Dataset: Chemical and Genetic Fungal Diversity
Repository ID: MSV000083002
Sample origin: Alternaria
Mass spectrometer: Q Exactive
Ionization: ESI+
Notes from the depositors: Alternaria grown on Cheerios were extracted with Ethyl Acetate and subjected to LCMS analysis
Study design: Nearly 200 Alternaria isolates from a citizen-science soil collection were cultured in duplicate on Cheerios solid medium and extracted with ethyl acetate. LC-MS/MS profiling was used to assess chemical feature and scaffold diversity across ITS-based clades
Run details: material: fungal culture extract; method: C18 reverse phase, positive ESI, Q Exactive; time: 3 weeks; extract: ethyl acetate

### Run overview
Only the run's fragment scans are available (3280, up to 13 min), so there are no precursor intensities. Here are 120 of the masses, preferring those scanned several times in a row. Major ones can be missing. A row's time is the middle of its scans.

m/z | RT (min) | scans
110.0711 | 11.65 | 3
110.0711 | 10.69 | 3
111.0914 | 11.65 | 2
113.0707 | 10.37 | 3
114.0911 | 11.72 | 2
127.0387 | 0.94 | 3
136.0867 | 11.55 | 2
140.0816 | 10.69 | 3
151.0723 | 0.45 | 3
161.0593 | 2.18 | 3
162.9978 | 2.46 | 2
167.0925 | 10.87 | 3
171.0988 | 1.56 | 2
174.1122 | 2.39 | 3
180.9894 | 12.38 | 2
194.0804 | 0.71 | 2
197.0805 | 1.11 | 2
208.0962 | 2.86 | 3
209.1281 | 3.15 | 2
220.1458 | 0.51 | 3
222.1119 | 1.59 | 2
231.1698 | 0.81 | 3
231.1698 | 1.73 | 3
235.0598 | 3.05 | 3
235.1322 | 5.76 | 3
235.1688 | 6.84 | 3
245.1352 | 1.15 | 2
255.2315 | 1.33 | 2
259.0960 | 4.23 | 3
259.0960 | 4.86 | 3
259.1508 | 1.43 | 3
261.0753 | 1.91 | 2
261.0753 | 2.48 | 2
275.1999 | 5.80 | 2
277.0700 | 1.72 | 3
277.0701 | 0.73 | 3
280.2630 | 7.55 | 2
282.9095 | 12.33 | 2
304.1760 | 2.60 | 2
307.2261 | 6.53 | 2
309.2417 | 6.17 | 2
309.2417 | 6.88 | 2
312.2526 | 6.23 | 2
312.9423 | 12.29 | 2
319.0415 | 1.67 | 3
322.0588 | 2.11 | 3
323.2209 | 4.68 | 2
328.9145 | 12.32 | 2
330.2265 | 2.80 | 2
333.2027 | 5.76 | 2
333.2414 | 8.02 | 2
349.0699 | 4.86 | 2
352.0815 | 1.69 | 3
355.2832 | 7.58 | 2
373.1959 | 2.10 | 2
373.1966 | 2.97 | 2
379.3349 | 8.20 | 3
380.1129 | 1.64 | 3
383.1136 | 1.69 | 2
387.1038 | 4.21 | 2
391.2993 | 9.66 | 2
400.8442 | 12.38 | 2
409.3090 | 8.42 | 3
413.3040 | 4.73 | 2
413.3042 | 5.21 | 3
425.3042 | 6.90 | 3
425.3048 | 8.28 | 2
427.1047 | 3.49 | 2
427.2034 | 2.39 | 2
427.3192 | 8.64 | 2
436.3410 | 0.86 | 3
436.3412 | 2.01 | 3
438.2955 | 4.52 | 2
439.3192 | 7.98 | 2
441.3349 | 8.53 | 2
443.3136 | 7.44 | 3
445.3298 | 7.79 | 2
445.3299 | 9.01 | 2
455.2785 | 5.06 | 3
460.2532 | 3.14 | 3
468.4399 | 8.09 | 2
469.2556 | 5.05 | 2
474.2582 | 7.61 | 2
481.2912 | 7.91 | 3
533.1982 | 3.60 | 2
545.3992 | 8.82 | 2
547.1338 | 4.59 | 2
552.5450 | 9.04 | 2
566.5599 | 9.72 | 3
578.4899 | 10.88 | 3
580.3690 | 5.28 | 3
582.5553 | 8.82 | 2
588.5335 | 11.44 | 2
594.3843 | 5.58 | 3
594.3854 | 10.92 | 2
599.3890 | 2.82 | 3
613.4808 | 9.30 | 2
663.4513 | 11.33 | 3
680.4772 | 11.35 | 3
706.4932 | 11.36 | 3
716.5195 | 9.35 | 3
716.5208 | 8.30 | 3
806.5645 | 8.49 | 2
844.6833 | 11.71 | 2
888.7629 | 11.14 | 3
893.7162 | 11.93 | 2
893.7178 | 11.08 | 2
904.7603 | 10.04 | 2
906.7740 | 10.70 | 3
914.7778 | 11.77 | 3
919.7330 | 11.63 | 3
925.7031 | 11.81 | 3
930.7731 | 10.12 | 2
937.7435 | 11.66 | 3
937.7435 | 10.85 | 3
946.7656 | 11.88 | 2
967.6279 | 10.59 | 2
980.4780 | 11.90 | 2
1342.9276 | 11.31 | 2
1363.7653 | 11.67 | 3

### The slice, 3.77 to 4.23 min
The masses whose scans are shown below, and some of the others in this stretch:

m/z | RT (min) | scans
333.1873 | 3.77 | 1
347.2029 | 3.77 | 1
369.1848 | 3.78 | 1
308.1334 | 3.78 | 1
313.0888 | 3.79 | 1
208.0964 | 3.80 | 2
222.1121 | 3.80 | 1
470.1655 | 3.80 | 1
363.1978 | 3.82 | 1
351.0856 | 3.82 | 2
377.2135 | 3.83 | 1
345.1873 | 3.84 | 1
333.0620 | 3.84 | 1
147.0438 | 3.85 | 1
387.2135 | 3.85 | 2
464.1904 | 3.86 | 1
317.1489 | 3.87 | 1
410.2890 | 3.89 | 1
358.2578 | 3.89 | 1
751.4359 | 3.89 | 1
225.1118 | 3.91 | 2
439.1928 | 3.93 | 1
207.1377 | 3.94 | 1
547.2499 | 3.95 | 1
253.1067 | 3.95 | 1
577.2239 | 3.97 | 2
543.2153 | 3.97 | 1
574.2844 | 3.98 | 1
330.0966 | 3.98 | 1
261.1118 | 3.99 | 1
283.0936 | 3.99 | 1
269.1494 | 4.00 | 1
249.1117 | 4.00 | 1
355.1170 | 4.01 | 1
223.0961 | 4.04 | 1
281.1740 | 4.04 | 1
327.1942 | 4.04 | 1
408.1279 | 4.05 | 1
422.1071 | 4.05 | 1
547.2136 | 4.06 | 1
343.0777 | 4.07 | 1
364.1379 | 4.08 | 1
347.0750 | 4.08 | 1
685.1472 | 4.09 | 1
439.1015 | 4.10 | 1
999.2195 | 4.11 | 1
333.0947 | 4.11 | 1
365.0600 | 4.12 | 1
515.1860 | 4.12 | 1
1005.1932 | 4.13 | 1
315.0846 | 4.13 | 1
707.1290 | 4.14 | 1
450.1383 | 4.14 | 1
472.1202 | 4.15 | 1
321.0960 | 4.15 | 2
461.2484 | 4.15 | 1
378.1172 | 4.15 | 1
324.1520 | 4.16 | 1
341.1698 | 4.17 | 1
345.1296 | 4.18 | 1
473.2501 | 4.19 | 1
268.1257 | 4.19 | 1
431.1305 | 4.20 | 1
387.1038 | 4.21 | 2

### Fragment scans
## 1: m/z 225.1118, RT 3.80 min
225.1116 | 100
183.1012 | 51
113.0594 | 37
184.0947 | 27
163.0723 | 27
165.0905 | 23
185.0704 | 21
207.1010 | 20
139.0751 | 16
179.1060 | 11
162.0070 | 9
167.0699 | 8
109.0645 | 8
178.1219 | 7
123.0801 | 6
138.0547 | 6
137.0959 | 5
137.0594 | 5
Composition C12H17O4+; not identified further.
Annotated peaks: 109.0645: C7H9O+; 113.0594: C6H9O2+; 123.0801: C8H11O+; 137.0594: C8H9O2+ (loss of C4H8O2); 137.0959: C9H13O+ (loss of C3H4O3); 139.0751: C8H11O2+ (loss of C4H6O2); 165.0905: C10H13O2+ (loss of C2H4O2); 167.0699: C9H11O3+ (loss of C3H6O); 179.1060: C11H15O2+ (loss of CH2O2); 183.1012: C10H15O3+ (loss of C2H2O); 207.1010: C12H15O3+ (loss of H2O); 225.1116: C12H17O4+ (precursor)

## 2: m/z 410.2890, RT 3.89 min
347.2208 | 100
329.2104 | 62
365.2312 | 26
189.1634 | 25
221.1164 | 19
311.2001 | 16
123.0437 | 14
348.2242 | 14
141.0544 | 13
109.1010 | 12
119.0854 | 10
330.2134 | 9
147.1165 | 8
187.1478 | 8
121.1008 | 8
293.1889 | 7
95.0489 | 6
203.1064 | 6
Likely formula C23H36O5 ([M+NH4]+, ion C23H40NO5+).
Annotated peaks: 95.0489: C6H7O+; 109.1010: C8H13+; 119.0854: C9H11+; 123.0437: C7H7O2+; 141.0544: C7H9O3+; 147.1165: C11H15+; 187.1478: C14H19+; 189.1634: C14H21+; 203.1064: C13H15O2+; 221.1164: C13H17O3+; 293.1889: C21H25O+; 311.2001: C21H27O2+; 329.2104: C21H29O3+; 347.2208: C21H31O4+; 365.2312: C21H33O5+ (loss of C2H7N)

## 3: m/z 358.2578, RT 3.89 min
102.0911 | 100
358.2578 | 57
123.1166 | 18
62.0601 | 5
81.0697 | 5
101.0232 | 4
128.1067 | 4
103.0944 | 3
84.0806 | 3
Best ion formula, uncertain: C19H36NO5+.
Chance of each structure for C19H35NO5 [M+H]+: CCCCOC(=O)CCC(=O)OC1CC(C)(C)N(CCO)C(C)(C)C1 (in silico) 12%; something else 88%
Annotated peaks: 62.0601: C2H8NO+; 81.0697: C6H9+; 101.0232: C4H5O3+; 102.0911: C5H12NO+; 123.1166: C9H15+; 128.1067: C7H14NO+; 358.2578: C19H36NO5+ (precursor)

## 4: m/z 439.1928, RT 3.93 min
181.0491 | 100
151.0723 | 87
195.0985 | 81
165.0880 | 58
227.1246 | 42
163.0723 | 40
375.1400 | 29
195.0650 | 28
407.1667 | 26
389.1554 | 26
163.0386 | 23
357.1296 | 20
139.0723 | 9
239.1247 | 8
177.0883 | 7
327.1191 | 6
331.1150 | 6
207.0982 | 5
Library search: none. Tentative formulas, best first: C20H32NaO9+, score 0.14. Losses from the precursor: CH4O to 407.1667.

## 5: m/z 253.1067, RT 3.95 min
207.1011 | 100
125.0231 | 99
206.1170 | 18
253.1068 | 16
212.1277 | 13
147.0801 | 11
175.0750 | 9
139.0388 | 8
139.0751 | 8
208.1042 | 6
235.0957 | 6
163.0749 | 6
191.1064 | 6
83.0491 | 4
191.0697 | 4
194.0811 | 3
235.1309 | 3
Likely formula C13H16O5 ([M+H]+, ion C13H17O5+).
Annotated peaks: 83.0491: C5H7O+; 125.0231: C6H5O3+; 139.0388: C7H7O3+; 139.0751: C8H11O2+; 147.0801: C10H11O+; 163.0749: C10H11O2+ (loss of C3H6O3); 175.0750: C11H11O2+ (loss of C2H6O3); 191.1064: C12H15O2+ (loss of CH2O3); 207.1011: C12H15O3+ (loss of CH2O2); 235.0957: C13H15O4+ (loss of H2O); 253.1068: C13H17O5+ (precursor)

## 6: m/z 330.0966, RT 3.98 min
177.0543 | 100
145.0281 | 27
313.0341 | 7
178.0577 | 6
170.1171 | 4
Composition C17H16NO6+; not identified further.
Annotated peaks: 145.0281: C9H5O2+; 177.0543: C10H9O3+

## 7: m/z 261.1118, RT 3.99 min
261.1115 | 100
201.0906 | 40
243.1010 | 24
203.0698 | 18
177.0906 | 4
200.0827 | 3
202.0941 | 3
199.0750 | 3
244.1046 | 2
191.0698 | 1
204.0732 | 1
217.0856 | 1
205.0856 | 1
Likely formula C15H16O4 ([M+H]+, ion C15H17O4+).
Annotated peaks: 177.0906: C11H13O2+ (loss of C4H4O2); 199.0750: C13H11O2+ (loss of C2H6O2); 201.0906: C13H13O2+ (loss of C2H4O2); 203.0698: C12H11O3+ (loss of C3H6O); 243.1010: C15H15O3+ (loss of H2O); 261.1115: C15H17O4+ (precursor)

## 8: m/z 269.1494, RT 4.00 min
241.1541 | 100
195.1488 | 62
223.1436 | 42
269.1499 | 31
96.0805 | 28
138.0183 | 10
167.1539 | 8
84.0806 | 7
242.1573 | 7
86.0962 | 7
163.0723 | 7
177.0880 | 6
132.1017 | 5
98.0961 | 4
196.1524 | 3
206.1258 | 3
Composition C13H21N2O4+; not identified further.
Annotated peaks: 84.0806: C5H10N+; 86.0962: C5H12N+; 96.0805: C6H10N+; 132.1017: C6H14NO2+; 138.0183: C6H4NO3+; 167.1539: C10H19N2+; 195.1488: C11H19N2O+ (loss of C2H2O3); 223.1436: C12H19N2O2+ (loss of CH2O2); 241.1541: C12H21N2O3+ (loss of CO); 269.1499: C13H21N2O4+ (precursor)

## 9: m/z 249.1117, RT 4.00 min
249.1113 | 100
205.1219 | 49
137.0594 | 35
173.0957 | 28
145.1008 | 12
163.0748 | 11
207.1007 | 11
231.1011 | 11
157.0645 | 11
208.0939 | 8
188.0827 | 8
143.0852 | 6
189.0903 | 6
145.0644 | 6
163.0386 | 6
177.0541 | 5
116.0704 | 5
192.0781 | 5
Composition C14H17O4+; not identified further.
Annotated peaks: 137.0594: C8H9O2+; 143.0852: C11H11+; 145.0644: C10H9O+; 145.1008: C11H13+; 157.0645: C11H9O+ (loss of C3H8O3); 163.0386: C9H7O3+ (loss of C5H10O); 163.0748: C10H11O2+ (loss of C4H6O2); 173.0957: C12H13O+ (loss of C2H4O3); 177.0541: C10H9O3+ (loss of C4H8O); 188.0827: C12H12O2+•; 189.0903: C12H13O2+ (loss of C2H4O2); 205.1219: C13H17O2+ (loss of CO2); 207.1007: C12H15O3+ (loss of C2H2O); 231.1011: C14H15O3+ (loss of H2O); 249.1113: C14H17O4+ (precursor)

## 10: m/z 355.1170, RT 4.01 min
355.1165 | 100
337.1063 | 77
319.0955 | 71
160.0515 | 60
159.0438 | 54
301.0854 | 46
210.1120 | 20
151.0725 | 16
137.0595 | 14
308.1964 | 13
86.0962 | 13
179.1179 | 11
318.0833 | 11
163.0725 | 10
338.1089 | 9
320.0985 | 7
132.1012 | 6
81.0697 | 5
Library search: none. Tentative formulas, best first: C17H21N2NaO3P+, score 0.10. Losses from the precursor: H2O to 337.1063, 2 H2O to 319.0955, 3 H2O to 301.0854. By mass alone: 137.0595 C8H9O2+, 86.0962 C5H12N+, 81.0697 C6H9+.

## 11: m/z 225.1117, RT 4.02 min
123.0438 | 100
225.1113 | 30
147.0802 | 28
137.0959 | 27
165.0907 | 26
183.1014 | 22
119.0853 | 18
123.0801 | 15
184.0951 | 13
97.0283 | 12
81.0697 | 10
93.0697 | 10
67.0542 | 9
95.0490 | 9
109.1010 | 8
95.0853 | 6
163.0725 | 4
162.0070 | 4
Composition C12H17O4+; not identified further.
Annotated peaks: 67.0542: C5H7+; 81.0697: C6H9+; 93.0697: C7H9+; 95.0490: C6H7O+; 95.0853: C7H11+; 97.0283: C5H5O2+; 109.1010: C8H13+; 119.0853: C9H11+; 123.0438: C7H7O2+; 123.0801: C8H11O+; 137.0959: C9H13O+ (loss of C3H4O3); 147.0802: C10H11O+ (loss of C2H6O3); 165.0907: C10H13O2+ (loss of C2H4O2); 183.1014: C10H15O3+ (loss of C2H2O); 225.1113: C12H17O4+ (precursor)

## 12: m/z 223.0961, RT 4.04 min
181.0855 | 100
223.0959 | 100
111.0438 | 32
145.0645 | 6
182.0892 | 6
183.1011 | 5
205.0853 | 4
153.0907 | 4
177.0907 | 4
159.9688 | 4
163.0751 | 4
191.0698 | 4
Composition C12H15O4+; not identified further.
Annotated peaks: 111.0438: C6H7O2+; 145.0645: C10H9O+ (loss of C2H6O3); 153.0907: C9H13O2+ (loss of C3H2O2); 181.0855: C10H13O3+ (loss of C2H2O); 205.0853: C12H13O3+ (loss of H2O); 223.0959: C12H15O4+ (precursor)

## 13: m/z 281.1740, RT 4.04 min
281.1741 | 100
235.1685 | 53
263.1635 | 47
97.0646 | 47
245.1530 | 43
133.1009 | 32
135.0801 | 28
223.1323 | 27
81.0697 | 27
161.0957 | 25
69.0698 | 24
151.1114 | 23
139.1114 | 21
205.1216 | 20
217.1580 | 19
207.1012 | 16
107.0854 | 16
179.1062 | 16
Likely formula C16H24O4 ([M+H]+, ion C16H25O4+).
Chance of each structure for C16H24O4 [M+H]+: CC1CCCC=CC2CC(O)CC2C(O)C=CC(=O)O1 46%; CC1(C)CC2OC2CC1(CC1CCC2OC2C1)C(=O)O 8%; CC(C=CC1(O)C(C)(C)CC(=O)CC1(C)C)=CC(=O)O 4%; something else 42%
Annotated peaks: 69.0698: C5H9+; 81.0697: C6H9+; 97.0646: C6H9O+; 107.0854: C8H11+; 133.1009: C10H13+; 135.0801: C9H11O+; 139.1114: C9H15O+; 151.1114: C10H15O+; 161.0957: C11H13O+; 179.1062: C11H15O2+; 205.1216: C13H17O2+ (loss of C3H8O2); 207.1012: C12H15O3+ (loss of C4H10O); 217.1580: C15H21O+ (loss of CH2O2 + H2O); 223.1323: C13H19O3+ (loss of C3H6O); 235.1685: C15H23O2+ (loss of CH2O2); 245.1530: C16H21O2+ (loss of 2 H2O); 263.1635: C16H23O3+ (loss of H2O); 281.1741: C16H25O4+ (precursor)

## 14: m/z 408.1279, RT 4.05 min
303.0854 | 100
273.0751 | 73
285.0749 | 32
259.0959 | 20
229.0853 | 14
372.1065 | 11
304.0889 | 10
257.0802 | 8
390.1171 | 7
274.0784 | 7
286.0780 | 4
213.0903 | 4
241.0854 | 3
Likely formula C19H21NO9 ([M+H]+, ion C19H22NO9+).
Chance of each structure for C19H21NO9 [M+H]+: COc1cc(O)c(Oc2cc(C)cc(O)c2C(=O)NC(CO)C(=O)O)c(CO)c1 (in silico) 20%; something else 80%
Annotated peaks: 229.0853: C14H13O3+; 257.0802: C15H13O4+; 259.0959: C15H15O4+; 273.0751: C15H13O5+; 285.0749: C16H13O5+; 303.0854: C16H15O6+; 372.1065: C19H18NO7+ (loss of 2 H2O); 390.1171: C19H20NO8+ (loss of H2O)

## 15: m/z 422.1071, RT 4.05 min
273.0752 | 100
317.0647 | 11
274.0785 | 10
Composition C19H20NO10+; not identified further.
Annotated peaks: 273.0752: C15H13O5+; 317.0647: C16H13O7+

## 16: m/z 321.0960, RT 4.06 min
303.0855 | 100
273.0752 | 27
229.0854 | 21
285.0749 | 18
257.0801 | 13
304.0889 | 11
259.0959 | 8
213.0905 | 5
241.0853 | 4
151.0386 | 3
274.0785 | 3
Tentatively barceloneic acid A, COc1cc(O)c(Oc2cc(C)cc(O)c2C(=O)O)c(CO)c1 or a related isomer (C16H16O7, [M+H]+).
Annotated peaks: 213.0905: C14H13O2+; 229.0854: C14H13O3+ (loss of C2H4O4); 257.0801: C15H13O4+ (loss of CH2O2 + H2O); 259.0959: C15H15O4+ (loss of CH2O3); 273.0752: C15H13O5+ (loss of CH4O2); 285.0749: C16H13O5+ (loss of 2 H2O); 303.0855: C16H15O6+ (loss of H2O)

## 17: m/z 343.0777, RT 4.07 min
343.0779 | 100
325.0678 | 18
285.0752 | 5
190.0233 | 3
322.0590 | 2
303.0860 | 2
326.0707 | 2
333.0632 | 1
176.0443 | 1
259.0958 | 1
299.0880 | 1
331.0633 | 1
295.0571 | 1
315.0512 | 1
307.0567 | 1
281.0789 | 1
Comes out with scan 16, and the two masses fit one molecule, C16H16O7, as [M+H]+ there and [M+Na]+ here. That would make the ion C16H16NaO7+.
Annotated peaks: 190.0233: C8H7NaO4+•; 259.0958: C15H15O4+ (loss of CHNaO3); 285.0752: C16H13O5+; 299.0880: C15H16NaO5+ (loss of CO2); 303.0860: C16H15O6+ (loss of HNaO); 325.0678: C16H14NaO6+ (loss of H2O); 343.0779: C16H16NaO7+ (precursor)

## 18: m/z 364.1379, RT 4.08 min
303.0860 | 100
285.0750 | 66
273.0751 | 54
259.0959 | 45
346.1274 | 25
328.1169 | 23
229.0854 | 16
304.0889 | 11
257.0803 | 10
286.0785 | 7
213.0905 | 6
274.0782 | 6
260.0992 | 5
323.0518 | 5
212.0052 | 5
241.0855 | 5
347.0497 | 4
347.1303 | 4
Likely formula C18H21NO7 ([M+H]+, ion C18H22NO7+). Class: Benzene and substituted derivatives.
Annotated peaks: 213.0905: C14H13O2+; 229.0854: C14H13O3+; 241.0855: C15H13O3+; 257.0803: C15H13O4+; 259.0959: C15H15O4+; 273.0751: C15H13O5+ (loss of C3H9NO2); 285.0750: C16H13O5+; 303.0860: C16H15O6+ (loss of C2H7NO); 328.1169: C18H18NO5+ (loss of 2 H2O); 346.1274: C18H20NO6+ (loss of H2O)

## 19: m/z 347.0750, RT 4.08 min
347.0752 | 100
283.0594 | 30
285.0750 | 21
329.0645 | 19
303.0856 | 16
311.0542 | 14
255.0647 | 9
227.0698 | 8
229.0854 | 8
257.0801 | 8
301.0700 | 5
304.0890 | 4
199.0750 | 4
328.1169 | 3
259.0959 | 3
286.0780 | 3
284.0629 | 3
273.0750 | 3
Composition C17H15O8+; not identified further.
Annotated peaks: 199.0750: C13H11O2+; 227.0698: C14H11O3+; 229.0854: C14H13O3+; 255.0647: C15H11O4+ (loss of C2H4O4); 257.0801: C15H13O4+ (loss of C2H2O4); 259.0959: C15H15O4+ (loss of C2O4); 273.0750: C15H13O5+ (loss of C2H2O3); 283.0594: C16H11O5+ (loss of CH2O2 + H2O); 285.0750: C16H13O5+ (loss of CH2O3); 301.0700: C16H13O6+ (loss of CH2O2); 303.0856: C16H15O6+ (loss of CO2); 311.0542: C17H11O6+ (loss of 2 H2O); 329.0645: C17H13O7+ (loss of H2O); 347.0752: C17H15O8+ (precursor)

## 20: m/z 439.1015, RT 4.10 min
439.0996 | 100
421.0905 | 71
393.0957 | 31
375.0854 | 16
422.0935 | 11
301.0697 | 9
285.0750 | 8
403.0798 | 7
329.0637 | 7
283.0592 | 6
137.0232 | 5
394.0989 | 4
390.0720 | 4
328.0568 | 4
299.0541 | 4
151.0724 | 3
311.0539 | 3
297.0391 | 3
Composition C23H19O9+; not identified further.
Annotated peaks: 137.0232: C7H5O3+; 283.0592: C16H11O5+; 285.0750: C16H13O5+; 299.0541: C16H11O6+; 301.0697: C16H13O6+; 329.0637: C17H13O7+; 375.0854: C22H15O6+ (loss of CH2O2 + H2O); 393.0957: C22H17O7+ (loss of CH2O2); 403.0798: C23H15O7+ (loss of 2 H2O); 421.0905: C23H17O8+ (loss of H2O); 439.0996: C23H19O9+ (precursor)

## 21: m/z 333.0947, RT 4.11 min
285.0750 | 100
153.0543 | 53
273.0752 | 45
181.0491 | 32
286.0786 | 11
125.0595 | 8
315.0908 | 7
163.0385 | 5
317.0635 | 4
Best ion formula, uncertain: C17H17O7+.
Annotated peaks: 125.0595: C7H9O2+; 153.0543: C8H9O3+; 163.0385: C9H7O3+; 181.0491: C9H9O4+; 273.0752: C15H13O5+ (loss of C2H4O2); 285.0750: C16H13O5+ (loss of CH4O2)

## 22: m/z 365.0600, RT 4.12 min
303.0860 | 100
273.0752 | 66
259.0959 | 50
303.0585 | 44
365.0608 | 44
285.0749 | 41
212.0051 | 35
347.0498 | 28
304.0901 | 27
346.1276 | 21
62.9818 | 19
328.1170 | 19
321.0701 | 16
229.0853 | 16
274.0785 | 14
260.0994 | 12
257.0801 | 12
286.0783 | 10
Elutes with scan 16, and together they fit one molecule, C16H16O7, as [M+H]+ there and [M+2Na-H]+ here. Going by this scan only: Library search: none. No confident formula. Losses from the precursor: H2O to 347.0498, CO2 to 321.0701.

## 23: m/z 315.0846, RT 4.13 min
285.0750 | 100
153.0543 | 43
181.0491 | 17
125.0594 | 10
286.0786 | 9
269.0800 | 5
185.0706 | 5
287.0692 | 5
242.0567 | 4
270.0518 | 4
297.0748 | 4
Best ion formula, uncertain: C17H15O6+. May be an in-source fragment.
Annotated peaks: 125.0594: C7H9O2+; 153.0543: C8H9O3+; 181.0491: C9H9O4+; 269.0800: C16H13O4+ (loss of CH2O2); 285.0750: C16H13O5+ (loss of CH2O)

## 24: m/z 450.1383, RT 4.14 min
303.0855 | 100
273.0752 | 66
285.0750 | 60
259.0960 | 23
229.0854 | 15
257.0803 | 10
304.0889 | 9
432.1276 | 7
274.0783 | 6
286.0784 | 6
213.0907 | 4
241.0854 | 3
Composition C21H24NO10+; not identified further.
Annotated peaks: 229.0854: C14H13O3+; 257.0803: C15H13O4+; 259.0960: C15H15O4+; 273.0752: C15H13O5+; 285.0750: C16H13O5+; 303.0855: C16H15O6+; 432.1276: C21H22NO9+ (loss of H2O)

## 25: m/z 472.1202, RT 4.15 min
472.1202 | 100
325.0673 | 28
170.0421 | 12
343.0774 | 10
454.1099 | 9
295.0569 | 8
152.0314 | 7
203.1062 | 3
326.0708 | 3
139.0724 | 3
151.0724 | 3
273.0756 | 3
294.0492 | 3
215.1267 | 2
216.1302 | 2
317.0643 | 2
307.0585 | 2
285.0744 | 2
Likely formula C21H23NO10 ([M+Na]+, ion C21H23NNaO10+).
Annotated peaks: 139.0724: C6H12NaO2+; 151.0724: C7H12NaO2+; 152.0314: C5H7NNaO3+; 170.0421: C5H9NNaO4+; 203.1062: C13H15O2+; 215.1267: C11H19O4+; 273.0756: C15H13O5+; 285.0744: C16H13O5+; 295.0569: C15H12NaO5+; 307.0585: C18H11O5+; 317.0643: C16H13O7+; 325.0673: C16H14NaO6+; 343.0774: C16H16NaO7+; 454.1099: C21H21NNaO9+ (loss of H2O); 472.1202: C21H23NNaO10+ (precursor)

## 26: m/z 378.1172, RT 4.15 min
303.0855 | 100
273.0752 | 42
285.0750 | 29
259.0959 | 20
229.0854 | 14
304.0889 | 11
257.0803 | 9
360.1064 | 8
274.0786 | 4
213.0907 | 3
Composition C18H20NO8+; not identified further.
Annotated peaks: 229.0854: C14H13O3+; 257.0803: C15H13O4+; 259.0959: C15H15O4+; 273.0752: C15H13O5+; 285.0750: C16H13O5+ (loss of C2H7NO3); 303.0855: C16H15O6+ (loss of C2H5NO2); 360.1064: C18H18NO7+ (loss of H2O)

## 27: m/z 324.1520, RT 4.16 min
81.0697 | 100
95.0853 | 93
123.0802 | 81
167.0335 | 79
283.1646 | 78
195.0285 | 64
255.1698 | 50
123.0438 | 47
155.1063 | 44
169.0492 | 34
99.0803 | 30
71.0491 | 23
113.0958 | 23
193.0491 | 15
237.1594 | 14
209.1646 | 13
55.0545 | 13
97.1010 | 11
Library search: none. No confident formula. By mass alone: 169.0492 C8H9O4+, 155.1063 C9H15O2+, 123.0802 C8H11O+, 123.0438 C7H7O2+, 113.0958 C7H13O+, 99.0803 C6H11O+, 97.1010 C7H13+, 95.0853 C7H11+, 81.0697 C6H9+, 71.0491 C4H7O+, 55.0545 C4H7+.

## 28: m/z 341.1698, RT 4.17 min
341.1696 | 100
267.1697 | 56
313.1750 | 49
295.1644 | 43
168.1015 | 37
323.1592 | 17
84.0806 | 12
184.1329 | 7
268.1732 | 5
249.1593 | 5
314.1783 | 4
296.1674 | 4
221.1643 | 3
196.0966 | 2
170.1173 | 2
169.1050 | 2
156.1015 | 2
Likely formula C16H24N2O6 ([M+H]+, ion C16H25N2O6+).
Annotated peaks: 84.0806: C5H10N+; 168.1015: C9H14NO2+; 170.1173: C9H16NO2+; 184.1329: C10H18NO2+; 196.0966: C10H14NO3+; 221.1643: C13H21N2O+; 249.1593: C14H21N2O2+ (loss of C2H4O4); 267.1697: C14H23N2O3+ (loss of C2H2O3); 295.1644: C15H23N2O4+ (loss of CH2O2); 313.1750: C15H25N2O5+ (loss of CO); 323.1592: C16H23N2O5+ (loss of H2O); 341.1696: C16H25N2O6+ (precursor)

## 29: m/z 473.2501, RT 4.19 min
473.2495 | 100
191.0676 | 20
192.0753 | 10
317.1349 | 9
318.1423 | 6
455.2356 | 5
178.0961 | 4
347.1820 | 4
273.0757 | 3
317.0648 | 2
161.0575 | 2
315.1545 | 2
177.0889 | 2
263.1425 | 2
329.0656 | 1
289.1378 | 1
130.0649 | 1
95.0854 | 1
Likely formula C25H38O7 ([M+Na]+, ion C25H38NaO7+).
Annotated peaks: 95.0854: C7H11+; 161.0575: C8H10NaO2+; 177.0889: C9H14NaO2+; 191.0676: C9H12NaO3+; 317.1349: C16H22NaO5+; 318.1423: C16H23NaO5+•; 347.1820: C18H28NaO5+; 473.2495: C25H38NaO7+ (precursor)

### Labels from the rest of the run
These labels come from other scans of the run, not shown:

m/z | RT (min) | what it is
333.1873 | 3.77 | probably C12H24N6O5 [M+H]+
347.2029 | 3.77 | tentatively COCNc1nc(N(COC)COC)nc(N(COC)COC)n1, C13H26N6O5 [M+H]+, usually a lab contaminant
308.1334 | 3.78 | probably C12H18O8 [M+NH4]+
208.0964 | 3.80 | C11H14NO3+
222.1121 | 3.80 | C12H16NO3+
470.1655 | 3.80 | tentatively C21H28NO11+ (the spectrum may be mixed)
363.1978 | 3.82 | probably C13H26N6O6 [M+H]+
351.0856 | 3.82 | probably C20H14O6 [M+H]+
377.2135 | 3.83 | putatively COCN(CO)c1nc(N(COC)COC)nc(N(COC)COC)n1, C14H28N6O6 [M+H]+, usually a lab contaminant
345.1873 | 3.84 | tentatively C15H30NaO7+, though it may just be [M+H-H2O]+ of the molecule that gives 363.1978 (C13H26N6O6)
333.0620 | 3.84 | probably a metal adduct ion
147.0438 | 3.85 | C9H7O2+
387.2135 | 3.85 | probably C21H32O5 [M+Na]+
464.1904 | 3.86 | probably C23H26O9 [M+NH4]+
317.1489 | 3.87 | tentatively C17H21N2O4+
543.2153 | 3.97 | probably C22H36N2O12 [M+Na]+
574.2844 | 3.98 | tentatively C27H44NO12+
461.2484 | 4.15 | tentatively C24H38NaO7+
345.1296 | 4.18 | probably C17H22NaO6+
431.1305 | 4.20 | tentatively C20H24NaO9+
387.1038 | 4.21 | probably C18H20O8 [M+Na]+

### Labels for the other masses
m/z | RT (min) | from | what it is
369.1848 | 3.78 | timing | probably [M+Na]+ of the molecule that gives 347.2029 (tentatively COCNc1nc(N(COC)COC)nc(N(COC)COC)n1), usually a lab contaminant
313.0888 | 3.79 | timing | probably [M+Na]+ of the molecule that gives 308.1334 (C12H18O8)
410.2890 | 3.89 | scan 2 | probably C23H36O5 [M+NH4]+
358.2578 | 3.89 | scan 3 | tentatively C19H36NO5+
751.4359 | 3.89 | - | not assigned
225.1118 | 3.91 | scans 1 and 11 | C12H17O4+
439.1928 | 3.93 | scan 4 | not assigned
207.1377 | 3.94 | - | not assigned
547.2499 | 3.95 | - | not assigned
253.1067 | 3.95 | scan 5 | probably C13H16O5 [M+H]+
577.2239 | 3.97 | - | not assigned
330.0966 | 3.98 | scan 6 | C17H16NO6+
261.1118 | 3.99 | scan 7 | probably C15H16O4 [M+H]+
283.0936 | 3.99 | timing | probably [M+Na]+ of the molecule that gives 261.1118 (C15H16O4)
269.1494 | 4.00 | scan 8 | C13H21N2O4+
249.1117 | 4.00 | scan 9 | C14H17O4+
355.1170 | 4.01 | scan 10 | not assigned
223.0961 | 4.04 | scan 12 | C12H15O4+
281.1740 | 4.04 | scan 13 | probably C16H24O4 [M+H]+
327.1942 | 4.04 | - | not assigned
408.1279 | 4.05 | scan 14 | probably C19H21NO9 [M+H]+
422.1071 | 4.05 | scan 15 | C19H20NO10+
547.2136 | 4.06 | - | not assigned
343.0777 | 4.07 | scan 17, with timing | probably [M+Na]+ of the molecule that gives 321.0960 (tentatively barceloneic acid A or an isomer)
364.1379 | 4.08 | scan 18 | probably C18H21NO7 [M+H]+
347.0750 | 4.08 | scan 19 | C17H15O8+
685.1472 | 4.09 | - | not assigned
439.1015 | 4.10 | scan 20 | C23H19O9+
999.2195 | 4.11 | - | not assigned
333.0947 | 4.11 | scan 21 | tentatively C17H17O7+
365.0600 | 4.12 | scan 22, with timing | probably [M+2Na-H]+ of the molecule that gives 321.0960 (tentatively barceloneic acid A or an isomer)
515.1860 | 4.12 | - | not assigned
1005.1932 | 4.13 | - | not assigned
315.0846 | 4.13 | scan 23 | tentatively C17H15O6+
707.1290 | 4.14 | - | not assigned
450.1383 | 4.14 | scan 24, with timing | probably [M+H]+ of the molecule that gives 472.1202 (C21H23NO10)
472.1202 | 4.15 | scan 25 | probably C21H23NO10 [M+Na]+
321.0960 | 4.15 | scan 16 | tentatively barceloneic acid A or an isomer, C16H16O7 [M+H]+
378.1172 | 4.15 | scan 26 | C18H20NO8+
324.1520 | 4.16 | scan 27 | not assigned
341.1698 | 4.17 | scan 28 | probably C16H24N2O6 [M+H]+
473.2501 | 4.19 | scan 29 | probably C25H38O7 [M+Na]+
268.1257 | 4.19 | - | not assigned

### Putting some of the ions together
- At 3.77 min, 2 masses probably come from one molecule, tentatively COCNc1nc(N(COC)COC)nc(N(COC)COC)n1 (C13H26N6O5), usually a lab contaminant: 347.2029 [M+H]+ and 369.1848 [M+Na]+.
- At 3.78 min, 2 masses probably come from one molecule, C12H18O8: 308.1334 [M+NH4]+ and 313.0888 [M+Na]+.
- At 3.99 min, 2 masses probably come from one molecule, C15H16O4: 261.1118 [M+H]+ and 283.0936 [M+Na]+.
- At 4.15 min, 2 masses probably come from one molecule, C21H23NO10: 472.1202 [M+Na]+ and 450.1383 [M+H]+.
- At 4.15 min, 3 masses probably come from one molecule, tentatively barceloneic acid A or an isomer (C16H16O7): 321.0960 [M+H]+, 343.0777 [M+Na]+ and 365.0600 [M+2Na-H]+.